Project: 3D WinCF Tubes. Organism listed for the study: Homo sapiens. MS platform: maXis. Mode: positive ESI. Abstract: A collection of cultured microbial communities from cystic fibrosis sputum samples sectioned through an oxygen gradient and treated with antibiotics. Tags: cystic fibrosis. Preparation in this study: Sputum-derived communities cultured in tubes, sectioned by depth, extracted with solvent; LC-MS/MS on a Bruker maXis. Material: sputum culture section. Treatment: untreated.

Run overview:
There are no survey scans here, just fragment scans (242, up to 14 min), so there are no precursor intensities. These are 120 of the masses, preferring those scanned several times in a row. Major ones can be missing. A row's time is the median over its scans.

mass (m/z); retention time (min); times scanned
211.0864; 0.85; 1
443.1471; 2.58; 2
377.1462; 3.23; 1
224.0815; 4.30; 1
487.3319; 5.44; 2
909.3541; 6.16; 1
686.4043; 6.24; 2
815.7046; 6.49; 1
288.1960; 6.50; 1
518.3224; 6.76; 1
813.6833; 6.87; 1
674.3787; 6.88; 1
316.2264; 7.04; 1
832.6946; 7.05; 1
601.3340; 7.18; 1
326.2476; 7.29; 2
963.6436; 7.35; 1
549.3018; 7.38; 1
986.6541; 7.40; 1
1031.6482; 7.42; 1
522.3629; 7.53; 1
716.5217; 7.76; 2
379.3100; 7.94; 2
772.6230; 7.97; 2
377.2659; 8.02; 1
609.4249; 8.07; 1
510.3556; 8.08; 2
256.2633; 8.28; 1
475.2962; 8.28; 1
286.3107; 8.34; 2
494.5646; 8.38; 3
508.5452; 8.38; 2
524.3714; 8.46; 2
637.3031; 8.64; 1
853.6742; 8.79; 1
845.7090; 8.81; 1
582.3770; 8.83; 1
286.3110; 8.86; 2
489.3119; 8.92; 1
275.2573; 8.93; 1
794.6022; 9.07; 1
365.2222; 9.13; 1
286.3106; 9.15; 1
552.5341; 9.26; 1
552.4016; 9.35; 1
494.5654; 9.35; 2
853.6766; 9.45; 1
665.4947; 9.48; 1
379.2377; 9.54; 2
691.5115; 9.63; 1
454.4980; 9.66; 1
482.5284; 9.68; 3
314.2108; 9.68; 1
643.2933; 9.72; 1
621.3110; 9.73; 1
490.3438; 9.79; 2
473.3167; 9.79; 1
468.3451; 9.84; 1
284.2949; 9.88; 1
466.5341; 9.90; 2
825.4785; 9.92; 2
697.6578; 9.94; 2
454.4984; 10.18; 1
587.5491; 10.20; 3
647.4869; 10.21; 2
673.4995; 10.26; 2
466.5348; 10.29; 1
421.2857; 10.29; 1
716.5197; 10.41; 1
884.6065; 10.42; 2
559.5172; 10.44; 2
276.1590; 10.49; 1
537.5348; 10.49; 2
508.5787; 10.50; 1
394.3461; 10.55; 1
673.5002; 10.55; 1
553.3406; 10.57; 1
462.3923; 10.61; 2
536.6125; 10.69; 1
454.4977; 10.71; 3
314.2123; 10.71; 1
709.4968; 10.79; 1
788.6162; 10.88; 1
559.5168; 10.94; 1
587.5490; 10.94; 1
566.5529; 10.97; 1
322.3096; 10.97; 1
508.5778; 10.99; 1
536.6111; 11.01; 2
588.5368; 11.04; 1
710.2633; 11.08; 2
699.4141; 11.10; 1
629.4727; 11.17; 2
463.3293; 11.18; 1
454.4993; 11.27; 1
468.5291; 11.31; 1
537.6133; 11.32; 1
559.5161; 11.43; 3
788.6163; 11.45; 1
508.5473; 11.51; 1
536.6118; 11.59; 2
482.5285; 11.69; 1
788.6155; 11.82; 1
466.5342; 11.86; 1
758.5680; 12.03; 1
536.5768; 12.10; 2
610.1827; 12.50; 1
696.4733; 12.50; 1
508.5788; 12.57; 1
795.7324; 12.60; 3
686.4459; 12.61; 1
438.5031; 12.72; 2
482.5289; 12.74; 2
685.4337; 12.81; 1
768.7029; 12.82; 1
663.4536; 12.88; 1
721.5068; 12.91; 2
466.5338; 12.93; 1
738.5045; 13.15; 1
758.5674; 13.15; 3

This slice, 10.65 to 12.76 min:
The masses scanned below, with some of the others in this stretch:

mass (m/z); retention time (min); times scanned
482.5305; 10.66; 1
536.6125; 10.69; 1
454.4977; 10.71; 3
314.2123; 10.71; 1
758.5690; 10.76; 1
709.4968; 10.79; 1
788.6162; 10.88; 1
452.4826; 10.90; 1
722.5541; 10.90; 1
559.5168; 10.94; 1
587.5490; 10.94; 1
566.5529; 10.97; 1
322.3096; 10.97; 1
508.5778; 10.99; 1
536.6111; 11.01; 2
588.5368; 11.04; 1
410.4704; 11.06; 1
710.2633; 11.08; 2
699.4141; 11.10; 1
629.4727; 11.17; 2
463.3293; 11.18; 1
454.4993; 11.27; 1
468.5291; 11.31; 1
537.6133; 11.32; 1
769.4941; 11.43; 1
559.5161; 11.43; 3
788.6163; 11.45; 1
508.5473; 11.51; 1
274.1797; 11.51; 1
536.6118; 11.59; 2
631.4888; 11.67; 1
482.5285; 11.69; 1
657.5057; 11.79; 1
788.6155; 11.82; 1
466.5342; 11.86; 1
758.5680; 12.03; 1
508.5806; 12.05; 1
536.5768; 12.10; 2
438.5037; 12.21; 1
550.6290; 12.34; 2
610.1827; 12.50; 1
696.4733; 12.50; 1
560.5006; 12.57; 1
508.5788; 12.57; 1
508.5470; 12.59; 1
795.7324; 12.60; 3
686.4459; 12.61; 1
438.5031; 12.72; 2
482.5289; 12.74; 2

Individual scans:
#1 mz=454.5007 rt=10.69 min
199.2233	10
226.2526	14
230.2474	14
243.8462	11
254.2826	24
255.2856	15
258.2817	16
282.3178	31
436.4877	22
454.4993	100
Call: Tentative composition C30H64NO+. A better scan would help confirm this.

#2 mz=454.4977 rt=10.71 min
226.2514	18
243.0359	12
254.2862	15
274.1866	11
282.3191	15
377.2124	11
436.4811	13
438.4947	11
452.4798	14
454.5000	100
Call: Tentative composition C30H64NO+.

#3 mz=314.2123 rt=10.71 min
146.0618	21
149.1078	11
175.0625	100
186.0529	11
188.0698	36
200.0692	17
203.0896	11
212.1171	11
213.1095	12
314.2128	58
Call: Tentative composition C20H28NO2+. (p = 0.86). Class: Quinolines and derivatives.
Chance of each structure for C20H27NO2 [M+H]+:
1-hydroxy-2-[(Z)-undec-4-enyl]quinolin-4-one, CCCCCCC=CCCCc1cc(=O)c2ccccc2n1O: 0.13
none of these: 0.87
Peaks:
186.0529 C11H8NO2+
188.0698 C11H10NO2+
200.0692 C12H10NO2+
314.2128 precursor

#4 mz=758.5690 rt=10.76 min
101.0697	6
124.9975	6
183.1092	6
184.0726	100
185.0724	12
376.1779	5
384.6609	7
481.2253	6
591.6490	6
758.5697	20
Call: phosphatidylcholine; PC 34:2; C42H80NO8P; [M+H]+. Only the total of carbons and double bonds is known.
Peaks:
184.0726 C5H15NO4P+
758.5697 precursor

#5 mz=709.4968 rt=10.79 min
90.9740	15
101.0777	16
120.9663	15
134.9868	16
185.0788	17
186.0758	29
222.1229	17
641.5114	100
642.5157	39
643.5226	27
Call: No confident formula. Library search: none.

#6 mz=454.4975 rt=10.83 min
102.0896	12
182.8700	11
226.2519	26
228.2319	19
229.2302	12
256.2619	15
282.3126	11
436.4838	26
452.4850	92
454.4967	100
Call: Tentative composition C30H64NO+.

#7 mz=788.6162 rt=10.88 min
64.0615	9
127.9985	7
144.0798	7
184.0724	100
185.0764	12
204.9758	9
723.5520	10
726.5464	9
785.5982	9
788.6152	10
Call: Ion C44H87NO8P+, likely [M+H]+ of C44H86NO8P; structure open. (p = 0.95). Class: Glycerophospholipids.
Peaks:
127.9985 C4H2NO4+
144.0798 C10H10N+
184.0724 C5H15NO4P+
726.5464 C41H77NO7P+
788.6152 precursor

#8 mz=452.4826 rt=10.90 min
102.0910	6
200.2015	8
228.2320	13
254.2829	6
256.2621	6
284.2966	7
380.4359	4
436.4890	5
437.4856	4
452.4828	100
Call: Tentative composition C30H62NO+.

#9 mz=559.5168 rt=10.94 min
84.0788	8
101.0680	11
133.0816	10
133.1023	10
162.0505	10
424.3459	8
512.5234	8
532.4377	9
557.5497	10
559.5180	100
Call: Tentative composition C34H68N2NaO2+. This ion alone may not settle the call.

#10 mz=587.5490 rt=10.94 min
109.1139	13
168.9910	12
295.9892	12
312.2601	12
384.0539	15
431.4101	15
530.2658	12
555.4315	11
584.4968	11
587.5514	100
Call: Tentative composition C36H72N2NaO2+. This ion alone may not settle the call. Some main peaks are unassigned, so the spectrum may be mixed.

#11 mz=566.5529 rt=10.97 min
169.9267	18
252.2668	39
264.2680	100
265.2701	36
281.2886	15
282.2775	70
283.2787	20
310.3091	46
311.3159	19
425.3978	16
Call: [M+H]+ of Cer 18:1;O2/18:0, C36H71NO3 (rule-based lipid annotation). Double-bond positions are not determined.
Peaks:
252.2668 C17H34N+
264.2680 C18H34N+
282.2775 C18H36NO+
310.3091 C20H40NO+
425.3978 C27H53O3+

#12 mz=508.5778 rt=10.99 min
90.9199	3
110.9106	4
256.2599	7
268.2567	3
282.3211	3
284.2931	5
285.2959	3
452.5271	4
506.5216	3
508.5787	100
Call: Tentative composition C35H74N+. A better scan would help confirm this.

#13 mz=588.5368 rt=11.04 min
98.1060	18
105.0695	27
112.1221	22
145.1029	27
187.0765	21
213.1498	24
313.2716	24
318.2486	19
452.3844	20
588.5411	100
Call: Appears at about the same time as scan 11, and together they fit one molecule, C36H71NO3, as [M+H]+ there and [M+Na]+ here. So this ion is probably C36H71NNaO3+.

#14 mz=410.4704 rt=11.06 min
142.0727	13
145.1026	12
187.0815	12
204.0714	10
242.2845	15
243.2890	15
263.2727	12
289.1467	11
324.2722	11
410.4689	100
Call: Tentative composition C28H60N+. A better scan would help confirm this.

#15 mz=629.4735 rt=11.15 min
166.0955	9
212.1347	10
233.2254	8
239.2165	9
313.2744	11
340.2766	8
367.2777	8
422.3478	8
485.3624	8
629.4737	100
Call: Tentative composition C37H66NaO6+. This ion alone may not settle the call.

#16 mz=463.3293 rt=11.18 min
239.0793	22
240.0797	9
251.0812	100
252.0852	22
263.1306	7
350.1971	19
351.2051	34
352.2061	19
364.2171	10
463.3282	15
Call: Tentatively 1,4-bis(octylamino)anthracene-9,10-dione, CCCCCCCCNc1ccc(NCCCCCCCC)c2c1C(=O)c1ccccc1C2=O or a related isomer (C30H42N2O2, [M+H]+). (p = 0.52). Class: Anthracenes.
Peaks:
239.0793 C14H11N2O2+
251.0812 C15H11N2O2+
351.2051 C22H27N2O2+
463.3282 precursor

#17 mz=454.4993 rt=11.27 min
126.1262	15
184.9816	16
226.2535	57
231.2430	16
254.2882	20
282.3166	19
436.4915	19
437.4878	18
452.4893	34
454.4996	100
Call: Tentative composition C30H64NO+. A better scan would help confirm this. Some main peaks are unassigned, so the spectrum may be mixed.

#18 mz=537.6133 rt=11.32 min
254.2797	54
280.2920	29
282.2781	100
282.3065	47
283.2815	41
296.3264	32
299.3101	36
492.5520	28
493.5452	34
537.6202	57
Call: Neutral losses: C2H7N to 492.5520. No confident formula. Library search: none.

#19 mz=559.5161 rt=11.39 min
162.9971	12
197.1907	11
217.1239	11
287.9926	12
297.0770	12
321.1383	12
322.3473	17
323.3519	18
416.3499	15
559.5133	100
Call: Tentative composition C34H68N2NaO2+. This ion alone may not settle the call.

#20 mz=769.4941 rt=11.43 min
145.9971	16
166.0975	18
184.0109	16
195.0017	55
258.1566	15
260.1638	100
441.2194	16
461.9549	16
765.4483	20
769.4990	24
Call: Tentative composition C40H75NaO10P+.
Peaks:
195.0017 C3H9NaO6P+
769.4990 precursor

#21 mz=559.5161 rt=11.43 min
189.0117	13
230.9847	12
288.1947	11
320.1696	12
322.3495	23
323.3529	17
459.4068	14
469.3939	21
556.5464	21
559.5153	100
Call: Tentative composition C34H68N2NaO2+. This ion alone may not settle the call.

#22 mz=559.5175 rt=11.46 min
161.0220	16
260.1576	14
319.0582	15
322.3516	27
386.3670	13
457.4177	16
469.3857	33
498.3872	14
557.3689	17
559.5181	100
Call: Tentative composition C34H68N2NaO2+. This ion alone may not settle the call.

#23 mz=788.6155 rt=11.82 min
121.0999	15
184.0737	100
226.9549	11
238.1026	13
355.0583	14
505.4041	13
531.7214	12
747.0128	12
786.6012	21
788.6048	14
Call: PC 36:1, C44H86NO8P, [M+H]+; phosphatidylcholine by its class-specific fragments.
Peaks:
121.0999 C9H13+

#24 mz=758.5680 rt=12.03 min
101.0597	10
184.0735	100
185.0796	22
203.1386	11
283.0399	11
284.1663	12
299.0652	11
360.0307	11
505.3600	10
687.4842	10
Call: Lipid: PC 34:2 (C42H80NO8P, [M+H]+).
Peaks:
101.0597 C5H9O2+
299.0652 C13H16O6P+

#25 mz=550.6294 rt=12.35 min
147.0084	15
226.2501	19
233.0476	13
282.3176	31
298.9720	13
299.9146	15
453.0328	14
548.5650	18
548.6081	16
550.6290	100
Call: Tentative composition C38H80N+. Some main peaks are unassigned, so the spectrum may be mixed.

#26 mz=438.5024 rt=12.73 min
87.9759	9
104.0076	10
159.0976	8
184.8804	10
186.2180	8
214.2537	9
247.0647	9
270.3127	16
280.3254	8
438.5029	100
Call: Tentative composition C30H64N+.

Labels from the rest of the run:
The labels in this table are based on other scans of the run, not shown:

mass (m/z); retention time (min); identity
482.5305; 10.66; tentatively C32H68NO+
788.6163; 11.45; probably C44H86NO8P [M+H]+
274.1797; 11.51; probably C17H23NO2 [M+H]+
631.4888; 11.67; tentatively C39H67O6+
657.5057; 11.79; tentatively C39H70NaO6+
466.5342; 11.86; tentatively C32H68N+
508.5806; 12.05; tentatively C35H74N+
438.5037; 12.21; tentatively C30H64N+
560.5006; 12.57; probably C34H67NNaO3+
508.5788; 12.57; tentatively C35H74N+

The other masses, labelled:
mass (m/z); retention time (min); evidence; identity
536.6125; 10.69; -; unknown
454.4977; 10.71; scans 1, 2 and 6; tentatively C30H64NO+
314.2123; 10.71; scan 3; tentatively C20H28NO2+
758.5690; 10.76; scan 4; PC 34:2, C42H80NO8P [M+H]+
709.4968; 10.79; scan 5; unknown
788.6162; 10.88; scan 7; probably C44H86NO8P [M+H]+
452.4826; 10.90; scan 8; tentatively C30H62NO+
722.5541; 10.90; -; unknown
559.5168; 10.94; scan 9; tentatively C34H68N2NaO2+
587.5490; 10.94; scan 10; tentatively C36H72N2NaO2+ (the spectrum may be mixed)
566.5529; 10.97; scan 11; Cer 18:1;O2/18:0, C36H71NO3 [M+H]+
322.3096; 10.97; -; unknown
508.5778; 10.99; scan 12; tentatively C35H74N+
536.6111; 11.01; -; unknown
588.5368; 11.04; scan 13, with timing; probably [M+Na]+ of the molecule that gives 566.5529 (Cer 18:1;O2/18:0)
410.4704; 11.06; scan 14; tentatively C28H60N+
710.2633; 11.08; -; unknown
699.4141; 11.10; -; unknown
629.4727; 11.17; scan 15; tentatively C37H66NaO6+
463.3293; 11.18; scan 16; tentatively 1,4-bis(octylamino)anthracene-9,10-dione or an isomer, C30H42N2O2 [M+H]+, usually a lab contaminant
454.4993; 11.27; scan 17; tentatively C30H64NO+ (the spectrum may be mixed)
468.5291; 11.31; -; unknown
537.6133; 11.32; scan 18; unknown
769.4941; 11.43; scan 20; tentatively C40H75NaO10P+
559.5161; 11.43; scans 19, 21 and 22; tentatively C34H68N2NaO2+
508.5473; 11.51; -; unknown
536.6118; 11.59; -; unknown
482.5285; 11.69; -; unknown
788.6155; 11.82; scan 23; PC 36:1, C44H86NO8P [M+H]+
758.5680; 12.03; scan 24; PC 34:2, C42H80NO8P [M+H]+
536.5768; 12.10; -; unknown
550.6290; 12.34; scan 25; tentatively C38H80N+ (the spectrum may be mixed)
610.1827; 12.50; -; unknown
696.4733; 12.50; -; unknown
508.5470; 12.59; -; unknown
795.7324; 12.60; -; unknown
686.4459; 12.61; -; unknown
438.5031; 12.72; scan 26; tentatively C30H64N+
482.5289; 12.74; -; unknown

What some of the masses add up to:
- At 10.97 min, 2 masses probably come from one molecule, Cer 18:1;O2/18:0 (C36H71NO3): 566.5529 [M+H]+ and 588.5368 [M+Na]+.